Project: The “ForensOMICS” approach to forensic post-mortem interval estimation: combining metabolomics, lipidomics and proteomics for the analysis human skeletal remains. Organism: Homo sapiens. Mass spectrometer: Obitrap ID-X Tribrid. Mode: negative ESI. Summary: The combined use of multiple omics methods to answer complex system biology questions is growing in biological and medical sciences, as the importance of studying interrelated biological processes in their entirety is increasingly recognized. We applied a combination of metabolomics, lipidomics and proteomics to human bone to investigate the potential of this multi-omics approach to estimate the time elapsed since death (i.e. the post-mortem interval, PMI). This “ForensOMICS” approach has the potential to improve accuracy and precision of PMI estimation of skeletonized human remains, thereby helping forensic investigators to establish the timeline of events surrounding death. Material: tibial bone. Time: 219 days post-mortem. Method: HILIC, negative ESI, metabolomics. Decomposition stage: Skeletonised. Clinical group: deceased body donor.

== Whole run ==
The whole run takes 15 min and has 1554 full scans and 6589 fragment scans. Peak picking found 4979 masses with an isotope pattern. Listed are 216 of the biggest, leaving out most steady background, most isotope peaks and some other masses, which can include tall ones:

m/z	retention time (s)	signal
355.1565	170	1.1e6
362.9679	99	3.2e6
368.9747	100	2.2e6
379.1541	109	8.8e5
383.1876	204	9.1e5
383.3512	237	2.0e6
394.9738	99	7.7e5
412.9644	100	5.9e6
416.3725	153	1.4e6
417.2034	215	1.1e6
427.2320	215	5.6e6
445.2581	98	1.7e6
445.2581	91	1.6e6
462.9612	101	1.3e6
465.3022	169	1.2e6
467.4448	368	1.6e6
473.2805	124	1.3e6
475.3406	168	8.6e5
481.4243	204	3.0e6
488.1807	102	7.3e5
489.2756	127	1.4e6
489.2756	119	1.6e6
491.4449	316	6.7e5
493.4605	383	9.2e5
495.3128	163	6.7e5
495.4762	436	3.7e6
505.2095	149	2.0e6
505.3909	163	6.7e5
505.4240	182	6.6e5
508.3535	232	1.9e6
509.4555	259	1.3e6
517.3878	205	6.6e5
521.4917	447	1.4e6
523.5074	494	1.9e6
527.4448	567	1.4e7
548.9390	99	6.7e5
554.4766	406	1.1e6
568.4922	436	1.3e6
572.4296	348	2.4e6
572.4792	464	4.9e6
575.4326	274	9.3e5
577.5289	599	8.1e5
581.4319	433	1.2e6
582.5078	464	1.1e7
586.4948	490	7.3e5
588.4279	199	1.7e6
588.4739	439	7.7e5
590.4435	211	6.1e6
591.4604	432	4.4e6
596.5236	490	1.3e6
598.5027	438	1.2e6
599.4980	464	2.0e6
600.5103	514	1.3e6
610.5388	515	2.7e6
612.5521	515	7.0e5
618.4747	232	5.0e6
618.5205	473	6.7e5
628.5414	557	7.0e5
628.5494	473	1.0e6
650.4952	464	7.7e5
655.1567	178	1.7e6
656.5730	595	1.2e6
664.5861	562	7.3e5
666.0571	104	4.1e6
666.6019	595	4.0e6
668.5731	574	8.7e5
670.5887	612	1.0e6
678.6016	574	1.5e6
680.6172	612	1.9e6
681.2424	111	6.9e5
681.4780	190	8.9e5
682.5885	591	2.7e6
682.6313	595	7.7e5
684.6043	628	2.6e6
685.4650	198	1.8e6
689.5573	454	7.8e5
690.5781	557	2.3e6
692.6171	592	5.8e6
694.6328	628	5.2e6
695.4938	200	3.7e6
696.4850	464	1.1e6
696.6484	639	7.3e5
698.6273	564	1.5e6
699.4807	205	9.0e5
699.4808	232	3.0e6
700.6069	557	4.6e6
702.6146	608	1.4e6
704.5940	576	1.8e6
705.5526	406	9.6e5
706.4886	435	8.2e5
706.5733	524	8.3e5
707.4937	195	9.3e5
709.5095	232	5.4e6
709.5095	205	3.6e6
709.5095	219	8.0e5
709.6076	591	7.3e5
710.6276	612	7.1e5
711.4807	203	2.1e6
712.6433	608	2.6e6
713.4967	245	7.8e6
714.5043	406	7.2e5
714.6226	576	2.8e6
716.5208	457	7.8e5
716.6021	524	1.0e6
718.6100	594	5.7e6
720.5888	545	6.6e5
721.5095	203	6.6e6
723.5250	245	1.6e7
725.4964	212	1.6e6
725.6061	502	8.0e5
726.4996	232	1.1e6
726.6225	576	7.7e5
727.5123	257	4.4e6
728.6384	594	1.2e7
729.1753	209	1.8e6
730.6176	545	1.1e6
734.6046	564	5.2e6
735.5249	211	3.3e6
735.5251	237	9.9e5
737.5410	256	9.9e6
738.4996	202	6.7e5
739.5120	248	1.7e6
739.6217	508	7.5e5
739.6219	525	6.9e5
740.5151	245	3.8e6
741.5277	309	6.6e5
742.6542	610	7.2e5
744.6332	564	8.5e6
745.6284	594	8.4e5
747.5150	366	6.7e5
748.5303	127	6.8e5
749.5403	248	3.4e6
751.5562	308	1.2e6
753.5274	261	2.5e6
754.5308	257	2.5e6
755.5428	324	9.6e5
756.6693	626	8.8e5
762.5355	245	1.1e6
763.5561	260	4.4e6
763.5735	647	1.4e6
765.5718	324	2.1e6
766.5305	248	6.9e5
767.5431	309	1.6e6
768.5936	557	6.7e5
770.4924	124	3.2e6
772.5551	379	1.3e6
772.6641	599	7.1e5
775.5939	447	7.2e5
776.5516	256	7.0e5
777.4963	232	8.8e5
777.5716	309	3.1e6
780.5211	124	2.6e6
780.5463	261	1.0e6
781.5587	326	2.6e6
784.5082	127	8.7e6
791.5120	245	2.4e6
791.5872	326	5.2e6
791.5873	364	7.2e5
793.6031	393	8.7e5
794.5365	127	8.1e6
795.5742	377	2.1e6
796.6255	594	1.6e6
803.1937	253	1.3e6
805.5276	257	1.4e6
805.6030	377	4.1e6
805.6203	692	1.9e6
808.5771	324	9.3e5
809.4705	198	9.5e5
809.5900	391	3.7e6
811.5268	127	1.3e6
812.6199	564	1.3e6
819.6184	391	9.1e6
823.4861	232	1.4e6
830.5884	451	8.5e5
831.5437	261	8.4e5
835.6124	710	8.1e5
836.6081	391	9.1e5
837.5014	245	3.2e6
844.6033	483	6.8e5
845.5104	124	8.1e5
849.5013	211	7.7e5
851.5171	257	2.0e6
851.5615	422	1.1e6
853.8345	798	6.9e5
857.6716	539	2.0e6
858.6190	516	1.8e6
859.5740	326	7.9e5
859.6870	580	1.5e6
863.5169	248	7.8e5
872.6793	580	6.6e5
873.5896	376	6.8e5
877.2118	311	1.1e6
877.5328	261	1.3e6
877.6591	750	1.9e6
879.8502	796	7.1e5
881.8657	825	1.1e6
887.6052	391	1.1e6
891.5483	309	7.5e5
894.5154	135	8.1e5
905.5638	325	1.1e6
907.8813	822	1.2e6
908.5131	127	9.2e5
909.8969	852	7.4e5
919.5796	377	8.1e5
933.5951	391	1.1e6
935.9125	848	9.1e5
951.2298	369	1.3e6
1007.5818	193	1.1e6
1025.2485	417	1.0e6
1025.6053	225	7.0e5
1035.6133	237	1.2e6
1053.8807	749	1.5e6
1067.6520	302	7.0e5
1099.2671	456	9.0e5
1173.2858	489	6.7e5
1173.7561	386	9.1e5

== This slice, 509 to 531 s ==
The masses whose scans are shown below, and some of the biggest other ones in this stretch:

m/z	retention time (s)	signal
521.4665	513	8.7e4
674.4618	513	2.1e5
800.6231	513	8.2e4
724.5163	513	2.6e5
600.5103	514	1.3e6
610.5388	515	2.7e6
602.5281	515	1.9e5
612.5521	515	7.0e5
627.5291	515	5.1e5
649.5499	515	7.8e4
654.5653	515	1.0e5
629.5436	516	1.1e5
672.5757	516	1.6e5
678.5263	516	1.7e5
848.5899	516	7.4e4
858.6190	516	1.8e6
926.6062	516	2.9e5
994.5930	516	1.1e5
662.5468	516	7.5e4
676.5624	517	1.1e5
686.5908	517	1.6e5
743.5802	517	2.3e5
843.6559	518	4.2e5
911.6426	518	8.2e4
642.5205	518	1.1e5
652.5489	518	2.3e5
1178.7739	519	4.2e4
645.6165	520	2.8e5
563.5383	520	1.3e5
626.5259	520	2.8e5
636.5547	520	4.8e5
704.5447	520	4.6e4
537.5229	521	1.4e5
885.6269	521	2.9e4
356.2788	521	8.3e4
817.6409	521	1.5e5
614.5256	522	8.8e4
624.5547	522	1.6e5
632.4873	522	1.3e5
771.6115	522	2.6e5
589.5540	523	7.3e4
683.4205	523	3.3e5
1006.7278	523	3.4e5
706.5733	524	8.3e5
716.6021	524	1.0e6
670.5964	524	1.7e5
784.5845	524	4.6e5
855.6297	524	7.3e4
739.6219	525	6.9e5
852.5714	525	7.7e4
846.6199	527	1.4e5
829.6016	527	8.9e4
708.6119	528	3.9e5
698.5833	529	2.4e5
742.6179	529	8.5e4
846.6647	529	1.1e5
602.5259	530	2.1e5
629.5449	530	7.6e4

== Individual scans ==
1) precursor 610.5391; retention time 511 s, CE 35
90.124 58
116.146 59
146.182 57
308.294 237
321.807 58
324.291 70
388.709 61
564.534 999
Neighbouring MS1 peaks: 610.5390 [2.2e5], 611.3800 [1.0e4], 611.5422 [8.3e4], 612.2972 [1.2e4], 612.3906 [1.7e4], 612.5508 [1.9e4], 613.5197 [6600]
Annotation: Ion formula C37H72NO5-; adduct and structure open. Confidence 1.00. Class: Sphingolipids.
Peak formulas, by exact mass:
  564.534 C36H70NO3-
  324.291 C20H38NO2-
  308.294 C20H38NO-

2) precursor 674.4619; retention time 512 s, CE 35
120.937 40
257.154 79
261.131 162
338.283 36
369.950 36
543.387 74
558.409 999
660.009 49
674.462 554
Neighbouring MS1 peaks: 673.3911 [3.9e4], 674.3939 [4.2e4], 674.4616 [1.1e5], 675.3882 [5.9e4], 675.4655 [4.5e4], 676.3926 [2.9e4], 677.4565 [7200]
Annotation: Ranked ion formulas (unconfirmed): C32H69NO11P-, score 0.55; C39H64NO8-, score 0.32. Assuming C32H69NO11P-: assigned product ions: 558.409 C27H61NO8P-, 543.387 C30H55O8-, 261.131 C12H21O6-.

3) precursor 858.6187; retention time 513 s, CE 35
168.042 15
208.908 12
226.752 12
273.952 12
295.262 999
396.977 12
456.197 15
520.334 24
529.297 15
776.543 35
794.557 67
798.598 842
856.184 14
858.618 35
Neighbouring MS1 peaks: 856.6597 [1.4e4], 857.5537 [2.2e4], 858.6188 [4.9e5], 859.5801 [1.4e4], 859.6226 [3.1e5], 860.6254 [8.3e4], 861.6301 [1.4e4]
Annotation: phosphatidylcholine; PC 19:1_19:1; C46H88NO8P; [M+HCOO]-.
Peak formulas, by exact mass:
  858.618 precursor
  798.598 C45H85NO8P-
  295.262 C19H35O2-

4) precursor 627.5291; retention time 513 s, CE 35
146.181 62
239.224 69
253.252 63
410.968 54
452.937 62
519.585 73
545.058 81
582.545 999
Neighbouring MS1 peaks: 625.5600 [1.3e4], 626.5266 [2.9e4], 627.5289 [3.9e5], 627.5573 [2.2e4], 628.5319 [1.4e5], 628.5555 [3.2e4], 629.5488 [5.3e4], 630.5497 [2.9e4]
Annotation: Elutes with scan 1, and together they fit one molecule, C36H71NO3, as [M+HCOO]- there and [M+NO3]- here. From this scan alone: Likely inorganic or metal-containing ion. Confidence 0.65.

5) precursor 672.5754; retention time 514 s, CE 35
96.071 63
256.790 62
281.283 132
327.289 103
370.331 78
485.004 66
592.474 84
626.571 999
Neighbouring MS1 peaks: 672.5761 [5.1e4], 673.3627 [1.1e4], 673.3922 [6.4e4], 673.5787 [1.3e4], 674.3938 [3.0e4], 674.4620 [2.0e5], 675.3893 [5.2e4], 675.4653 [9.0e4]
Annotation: Ion formula C39H78NO7-; adduct and structure open. Confidence 1.00.
Peak formulas, by exact mass:
  626.571 C38H76NO5-
  370.331 C22H44NO3-
  327.289 C20H39O3-
  281.283 C19H37O-

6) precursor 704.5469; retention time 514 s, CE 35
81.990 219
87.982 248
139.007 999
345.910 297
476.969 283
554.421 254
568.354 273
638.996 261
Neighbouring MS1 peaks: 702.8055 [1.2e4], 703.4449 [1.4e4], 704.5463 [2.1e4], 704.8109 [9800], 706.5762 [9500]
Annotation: Tentative composition C40H75NNaO7-. This ion alone may not settle the call. Much of the strong signal is not assigned to this ion.

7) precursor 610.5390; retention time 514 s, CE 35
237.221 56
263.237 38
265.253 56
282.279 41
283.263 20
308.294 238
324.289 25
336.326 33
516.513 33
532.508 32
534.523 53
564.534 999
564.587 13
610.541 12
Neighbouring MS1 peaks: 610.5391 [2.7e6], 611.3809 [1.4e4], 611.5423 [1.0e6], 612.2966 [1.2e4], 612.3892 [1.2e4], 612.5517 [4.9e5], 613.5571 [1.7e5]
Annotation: Ion formula C37H72NO5-; adduct and structure open. Confidence 1.00. Class: Sphingolipids.
Peak formulas, by exact mass:
  610.541 precursor
  564.534 C36H70NO3-
  534.523 C35H68NO2-
  308.294 C20H38NO-
  282.279 C18H36NO-
  265.253 C18H33O-
  237.221 C16H29O-

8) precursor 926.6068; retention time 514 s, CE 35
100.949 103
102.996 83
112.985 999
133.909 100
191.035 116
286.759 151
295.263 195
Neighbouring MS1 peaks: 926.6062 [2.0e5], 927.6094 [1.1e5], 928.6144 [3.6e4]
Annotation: Appears at about the same time as scan 3, and the two masses fit one molecule, C46H88NO8P, as [M+HCOO]- there and [M+HCOO+HCOONa]- here. The ion is then C48H90NNaO12P-.
Peak formulas, by exact mass:
  191.035 C10H7O4-
  112.985 C2H2NaO4-

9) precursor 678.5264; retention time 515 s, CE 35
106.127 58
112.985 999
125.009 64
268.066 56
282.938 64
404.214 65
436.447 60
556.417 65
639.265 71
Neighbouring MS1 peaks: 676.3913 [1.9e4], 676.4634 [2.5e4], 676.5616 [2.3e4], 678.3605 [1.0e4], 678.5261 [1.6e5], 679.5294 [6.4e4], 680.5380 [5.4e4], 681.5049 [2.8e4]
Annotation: Comes out with scan 1, and the two masses fit one molecule, C36H71NO3, as [M+HCOO]- there and [M+HCOO+HCOONa]- here. So this ion is probably C38H73NNaO7-.
Peak formulas, by exact mass:
  436.447 C29H58NO-
  112.985 C2H2NaO4-

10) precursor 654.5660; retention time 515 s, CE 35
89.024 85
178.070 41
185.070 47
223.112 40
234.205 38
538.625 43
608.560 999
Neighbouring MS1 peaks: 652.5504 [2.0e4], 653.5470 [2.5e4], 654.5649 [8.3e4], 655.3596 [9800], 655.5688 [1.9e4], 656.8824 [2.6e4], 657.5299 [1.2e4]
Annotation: Tentative composition C39H76NO6-. Confidence 0.75.
Peak formulas, by exact mass:
  608.560 C38H74NO4-
  223.112 C16H15O-
  178.070 C6H12NO5-
  89.024 C3H5O3-

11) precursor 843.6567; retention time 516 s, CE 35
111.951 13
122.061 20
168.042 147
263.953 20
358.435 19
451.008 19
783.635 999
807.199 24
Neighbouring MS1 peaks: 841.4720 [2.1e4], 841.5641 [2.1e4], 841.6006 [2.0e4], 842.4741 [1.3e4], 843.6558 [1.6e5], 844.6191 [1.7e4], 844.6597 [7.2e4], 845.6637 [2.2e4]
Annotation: SM 41:2;O2, C46H91N2O6P, [M+HCOO]-; sphingomyelin by its class-specific fragments. Sum composition; the individual chains are not resolved.
Peak formulas, by exact mass:
  783.635 C45H88N2O6P-
  168.042 C4H11NO4P-

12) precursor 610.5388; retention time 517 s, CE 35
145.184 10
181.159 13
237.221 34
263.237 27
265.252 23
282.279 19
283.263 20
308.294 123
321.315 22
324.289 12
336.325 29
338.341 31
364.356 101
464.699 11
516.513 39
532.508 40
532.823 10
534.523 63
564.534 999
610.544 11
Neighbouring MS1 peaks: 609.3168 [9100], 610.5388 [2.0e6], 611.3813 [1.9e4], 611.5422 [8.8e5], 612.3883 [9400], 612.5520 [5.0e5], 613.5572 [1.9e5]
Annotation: Ion formula C37H72NO5-; adduct and structure open. Confidence 1.00. Class: Sphingolipids.
Peak formulas, by exact mass:
  610.544 precursor
  564.534 C36H70NO3-
  534.523 C35H68NO2-
  364.356 C24H46NO-
  308.294 C20H38NO-

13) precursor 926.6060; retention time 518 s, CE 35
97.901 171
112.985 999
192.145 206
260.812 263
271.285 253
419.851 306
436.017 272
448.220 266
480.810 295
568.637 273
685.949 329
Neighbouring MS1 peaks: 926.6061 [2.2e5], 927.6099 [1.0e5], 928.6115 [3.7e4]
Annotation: Appears at about the same time as scan 3, and together they fit one molecule, C46H88NO8P, as [M+HCOO]- there and [M+HCOO+HCOONa]- here. So this ion is probably C48H90NNaO12P-.

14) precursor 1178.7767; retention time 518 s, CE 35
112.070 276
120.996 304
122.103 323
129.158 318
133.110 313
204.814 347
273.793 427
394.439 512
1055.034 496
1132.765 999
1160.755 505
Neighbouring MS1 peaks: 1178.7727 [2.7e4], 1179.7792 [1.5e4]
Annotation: Ion formula C61H112NO20-; adduct and structure open. A better scan would help confirm this. Much of the strong signal is not assigned to this ion.

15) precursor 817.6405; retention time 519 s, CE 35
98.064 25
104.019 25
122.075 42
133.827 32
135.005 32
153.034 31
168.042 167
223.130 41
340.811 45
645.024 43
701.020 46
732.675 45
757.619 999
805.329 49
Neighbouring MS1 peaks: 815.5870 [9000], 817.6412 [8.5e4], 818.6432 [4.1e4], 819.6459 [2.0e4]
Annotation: SM 39:1;O2, C44H89N2O6P, [M+HCOO]-; sphingomyelin by its class-specific fragments.
Peak formulas, by exact mass:
  757.619 C43H86N2O6P-
  223.130 C8H19N2O5-
  168.042 C4H11NO4P-

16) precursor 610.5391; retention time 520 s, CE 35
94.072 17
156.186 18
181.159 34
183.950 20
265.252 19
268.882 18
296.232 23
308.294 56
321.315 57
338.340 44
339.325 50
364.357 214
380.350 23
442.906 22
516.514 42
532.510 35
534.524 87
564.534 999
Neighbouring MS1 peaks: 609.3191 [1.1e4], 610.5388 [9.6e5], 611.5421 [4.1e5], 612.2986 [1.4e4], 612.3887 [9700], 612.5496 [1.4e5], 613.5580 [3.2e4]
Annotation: Ion formula C37H72NO5-; adduct and structure open. Confidence 1.00.
Peak formulas, by exact mass:
  564.534 C36H70NO3-
  534.524 C35H68NO2-
  516.514 C35H66NO-
  364.357 C24H46NO-
  339.325 C22H43O2-
  338.340 C22H44NO-
  321.315 C22H41O-
  308.294 C20H38NO-

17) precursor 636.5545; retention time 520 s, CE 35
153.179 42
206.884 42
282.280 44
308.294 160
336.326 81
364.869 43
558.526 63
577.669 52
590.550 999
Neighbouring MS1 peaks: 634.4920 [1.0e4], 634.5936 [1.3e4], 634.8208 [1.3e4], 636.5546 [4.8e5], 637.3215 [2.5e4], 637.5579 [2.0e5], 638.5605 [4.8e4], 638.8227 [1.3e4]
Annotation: Tentative composition C39H74NO5-. Confidence 0.75.
Peak formulas, by exact mass:
  590.550 C38H72NO3-
  558.526 C37H68NO2-
  336.326 C22H42NO-
  308.294 C20H38NO-
  282.280 C18H36NO-

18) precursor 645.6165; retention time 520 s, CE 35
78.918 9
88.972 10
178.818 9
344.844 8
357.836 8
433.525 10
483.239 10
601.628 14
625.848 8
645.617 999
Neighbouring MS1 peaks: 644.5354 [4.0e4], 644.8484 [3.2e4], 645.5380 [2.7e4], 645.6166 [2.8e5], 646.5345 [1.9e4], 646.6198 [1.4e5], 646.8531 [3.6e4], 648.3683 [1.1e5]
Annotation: Likely inorganic or metal-containing ion. Confidence 0.65.

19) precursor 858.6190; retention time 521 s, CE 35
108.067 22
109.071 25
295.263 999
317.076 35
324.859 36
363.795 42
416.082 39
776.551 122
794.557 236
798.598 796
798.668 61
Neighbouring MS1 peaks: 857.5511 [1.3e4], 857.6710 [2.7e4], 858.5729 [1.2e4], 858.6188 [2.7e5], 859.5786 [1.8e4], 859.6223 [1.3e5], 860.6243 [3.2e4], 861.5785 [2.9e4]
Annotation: Fragments are those of a phosphatidylcholine. Mass fits PC 19:1_19:1, C46H88NO8P, as [M+HCOO]-.
Peak formulas, by exact mass:
  798.598 C45H85NO8P-
  776.551 C45H79NO7P-
  295.263 C19H35O2-

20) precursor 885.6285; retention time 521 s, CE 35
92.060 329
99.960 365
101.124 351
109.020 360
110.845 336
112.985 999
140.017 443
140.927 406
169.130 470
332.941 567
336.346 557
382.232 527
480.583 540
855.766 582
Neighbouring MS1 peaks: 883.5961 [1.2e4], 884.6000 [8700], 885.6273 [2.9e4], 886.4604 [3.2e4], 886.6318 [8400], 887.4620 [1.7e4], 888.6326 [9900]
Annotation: Elutes with scan 15, and the two masses fit one molecule, C44H89N2O6P, as [M+HCOO]- there and [M+HCOO+HCOONa]- here. That would make the ion C46H91N2NaO10P-.

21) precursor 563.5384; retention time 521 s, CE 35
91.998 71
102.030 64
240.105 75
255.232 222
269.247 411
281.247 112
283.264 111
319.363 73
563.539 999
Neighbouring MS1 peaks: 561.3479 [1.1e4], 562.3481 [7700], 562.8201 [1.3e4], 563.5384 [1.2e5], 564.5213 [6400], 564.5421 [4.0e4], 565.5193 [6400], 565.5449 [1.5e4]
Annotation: Ranked ion formulas (unconfirmed): C37H71O3-, score 0.75. The first would be C37H72O3 as [M-H]-. Assuming C37H71O3-: peaks explained: 283.264 C18H35O2-, 281.247 C18H33O2-, 269.247 C17H33O2-, 255.232 C16H31O2-.

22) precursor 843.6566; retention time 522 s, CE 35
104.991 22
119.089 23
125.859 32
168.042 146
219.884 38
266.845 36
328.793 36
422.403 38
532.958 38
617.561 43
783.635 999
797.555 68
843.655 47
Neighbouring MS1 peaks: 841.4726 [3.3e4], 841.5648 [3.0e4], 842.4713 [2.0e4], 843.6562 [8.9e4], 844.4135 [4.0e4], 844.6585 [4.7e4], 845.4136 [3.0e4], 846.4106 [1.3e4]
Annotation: Fragments are those of a sphingomyelin. Mass fits SM 41:2;O2, C46H91N2O6P, as [M+HCOO]-. Only the total of carbons and double bonds is known.
Peak formulas, by exact mass:
  843.655 precursor
  783.635 C45H88N2O6P-
  168.042 C4H11NO4P-

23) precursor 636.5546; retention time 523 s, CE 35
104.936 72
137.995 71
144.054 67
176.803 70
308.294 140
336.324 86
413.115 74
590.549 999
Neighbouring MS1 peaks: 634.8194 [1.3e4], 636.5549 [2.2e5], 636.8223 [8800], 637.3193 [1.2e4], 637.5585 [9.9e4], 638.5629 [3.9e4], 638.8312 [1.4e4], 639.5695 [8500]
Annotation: Ion formula C39H74NO5-; adduct and structure open. Confidence 0.95.
Peak formulas, by exact mass:
  590.549 C38H72NO3-
  336.324 C22H42NO-
  308.294 C20H38NO-

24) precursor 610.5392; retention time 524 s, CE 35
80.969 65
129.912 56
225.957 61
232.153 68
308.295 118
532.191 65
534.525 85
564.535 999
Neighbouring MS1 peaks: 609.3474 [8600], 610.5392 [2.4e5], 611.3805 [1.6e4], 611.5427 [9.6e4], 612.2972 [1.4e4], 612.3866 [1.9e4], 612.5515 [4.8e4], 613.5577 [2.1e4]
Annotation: Ion formula C37H72NO5-; adduct and structure open. Confidence 1.00.
Peak formulas, by exact mass:
  564.535 C36H70NO3-
  534.525 C35H68NO2-
  308.295 C20H38NO-
  232.153 C11H22NO4-

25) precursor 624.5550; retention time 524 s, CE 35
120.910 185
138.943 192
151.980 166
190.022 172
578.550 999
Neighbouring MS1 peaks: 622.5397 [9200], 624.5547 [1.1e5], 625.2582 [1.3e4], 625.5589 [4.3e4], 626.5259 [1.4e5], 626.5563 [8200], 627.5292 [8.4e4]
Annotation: Ion formula C38H74NO5-; adduct and structure open. Confidence 0.92. Class: Sphingolipids.
Peak formulas, by exact mass:
  578.550 C37H72NO3-

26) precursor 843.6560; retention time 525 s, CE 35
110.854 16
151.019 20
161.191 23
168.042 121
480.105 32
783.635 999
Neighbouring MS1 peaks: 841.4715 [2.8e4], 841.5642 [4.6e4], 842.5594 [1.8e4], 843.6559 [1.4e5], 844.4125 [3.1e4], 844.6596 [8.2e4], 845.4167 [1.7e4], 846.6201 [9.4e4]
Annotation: Lipid: SM 41:2;O2 (C46H91N2O6P, [M+HCOO]-). Sum composition; the individual chains are not resolved.
Peak formulas, by exact mass:
  783.635 C45H88N2O6P-
  168.042 C4H11NO4P-

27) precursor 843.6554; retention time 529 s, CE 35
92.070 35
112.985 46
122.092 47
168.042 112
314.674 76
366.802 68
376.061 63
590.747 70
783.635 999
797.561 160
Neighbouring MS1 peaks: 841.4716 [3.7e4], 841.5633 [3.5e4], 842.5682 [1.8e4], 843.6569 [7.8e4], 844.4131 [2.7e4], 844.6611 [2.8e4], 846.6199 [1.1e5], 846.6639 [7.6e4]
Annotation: [M+HCOO]- of SM 41:2;O2, C46H91N2O6P (rule-based lipid annotation).
Peak formulas, by exact mass:
  783.635 C45H88N2O6P-
  168.042 C4H11NO4P-

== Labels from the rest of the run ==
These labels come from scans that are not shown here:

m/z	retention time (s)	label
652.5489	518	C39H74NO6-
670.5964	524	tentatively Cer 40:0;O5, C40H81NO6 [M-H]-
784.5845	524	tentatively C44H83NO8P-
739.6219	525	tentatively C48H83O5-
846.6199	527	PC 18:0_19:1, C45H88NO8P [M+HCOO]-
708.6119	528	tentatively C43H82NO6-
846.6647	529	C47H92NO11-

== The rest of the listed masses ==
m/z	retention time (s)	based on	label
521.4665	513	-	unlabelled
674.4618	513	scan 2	unlabelled
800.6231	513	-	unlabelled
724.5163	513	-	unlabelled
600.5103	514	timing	probably [M+Cl]- of the molecule that gives 610.5388 (C36H71NO3)
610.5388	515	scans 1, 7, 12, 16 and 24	C37H72NO5-, which with 600.5103, 627.5291 and 678.5263 fits [M+HCOO]- of C36H71NO3
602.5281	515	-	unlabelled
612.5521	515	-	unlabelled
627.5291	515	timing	probably [M+NO3]- of the molecule that gives 610.5388 (C36H71NO3)
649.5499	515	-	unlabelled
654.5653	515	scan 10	tentatively C39H76NO6-
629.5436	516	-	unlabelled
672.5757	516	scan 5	C39H78NO7-
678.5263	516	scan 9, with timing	probably [M+HCOO+HCOONa]- of the molecule that gives 610.5388 (C36H71NO3)
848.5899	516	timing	probably [M+Cl]- of the molecule that gives 858.6190 (PC 19:1_19:1)
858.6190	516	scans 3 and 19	PC 19:1_19:1, C46H88NO8P [M+HCOO]-
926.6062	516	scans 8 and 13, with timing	probably [M+HCOO+HCOONa]- of the molecule that gives 858.6190 (PC 19:1_19:1)
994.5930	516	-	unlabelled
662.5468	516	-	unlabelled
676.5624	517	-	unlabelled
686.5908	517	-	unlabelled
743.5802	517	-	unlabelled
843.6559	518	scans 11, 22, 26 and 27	SM 41:2;O2, C46H91N2O6P [M+HCOO]-
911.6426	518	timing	probably [M+HCOO+HCOONa]- of the molecule that gives 843.6559 (SM 41:2;O2)
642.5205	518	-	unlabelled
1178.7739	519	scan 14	probably C61H112NO20- (the spectrum may be mixed)
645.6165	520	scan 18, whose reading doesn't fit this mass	unlabelled
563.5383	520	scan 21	unlabelled
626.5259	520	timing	probably [M+Cl]- of the molecule that gives 636.5547 (tentatively C38H73NO3)
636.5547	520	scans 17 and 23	tentatively C39H74NO5-, which with 626.5259 and 704.5447 fits [M+HCOO]- of C38H73NO3
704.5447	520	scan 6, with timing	probably [M+HCOO+HCOONa]- of the molecule that gives 636.5547 (tentatively C38H73NO3)
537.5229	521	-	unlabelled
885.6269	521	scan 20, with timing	probably [M+HCOO+HCOONa]- of the molecule that gives 817.6409 (SM 39:1;O2)
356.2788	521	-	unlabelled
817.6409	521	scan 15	SM 39:1;O2, C44H89N2O6P [M+HCOO]-
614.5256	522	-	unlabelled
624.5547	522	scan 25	C38H74NO5-
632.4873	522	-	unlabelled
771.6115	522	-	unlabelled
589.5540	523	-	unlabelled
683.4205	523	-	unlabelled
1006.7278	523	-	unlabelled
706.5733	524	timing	probably [M+Cl]- of the molecule that gives 670.5964 (tentatively Cer 40:0;O5)
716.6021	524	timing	probably [M+HCOO]- of the molecule that gives 670.5964 (tentatively Cer 40:0;O5)
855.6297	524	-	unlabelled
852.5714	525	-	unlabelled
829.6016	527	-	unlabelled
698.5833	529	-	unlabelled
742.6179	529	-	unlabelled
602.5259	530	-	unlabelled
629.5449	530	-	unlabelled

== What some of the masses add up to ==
- At 515 s, 4 masses probably come from one molecule, C36H71NO3: 610.5388 [M+HCOO]-, 600.5103 [M+Cl]-, 627.5291 [M+NO3]- and 678.5263 [M+HCOO+HCOONa]-.
- At 516 s, 3 masses probably come from one molecule, PC 19:1_19:1 (C46H88NO8P): 858.6190 [M+HCOO]-, 848.5899 [M+Cl]- and 926.6062 [M+HCOO+HCOONa]-.
- At 518 s, 2 masses probably come from one molecule, SM 41:2;O2 (C46H91N2O6P): 843.6559 [M+HCOO]- and 911.6426 [M+HCOO+HCOONa]-.
- At 520 s, 3 masses probably come from one molecule, C38H73NO3: 636.5547 [M+HCOO]-, 626.5259 [M+Cl]- and 704.5447 [M+HCOO+HCOONa]-.
- At 521 s, 2 masses probably come from one molecule, SM 39:1;O2 (C44H89N2O6P): 817.6409 [M+HCOO]- and 885.6269 [M+HCOO+HCOONa]-.
- At 524 s, 3 masses probably come from one molecule, tentatively Cer 40:0;O5 (C40H81NO6): 670.5964 [M-H]-, 716.6021 [M+HCOO]- and 706.5733 [M+Cl]-.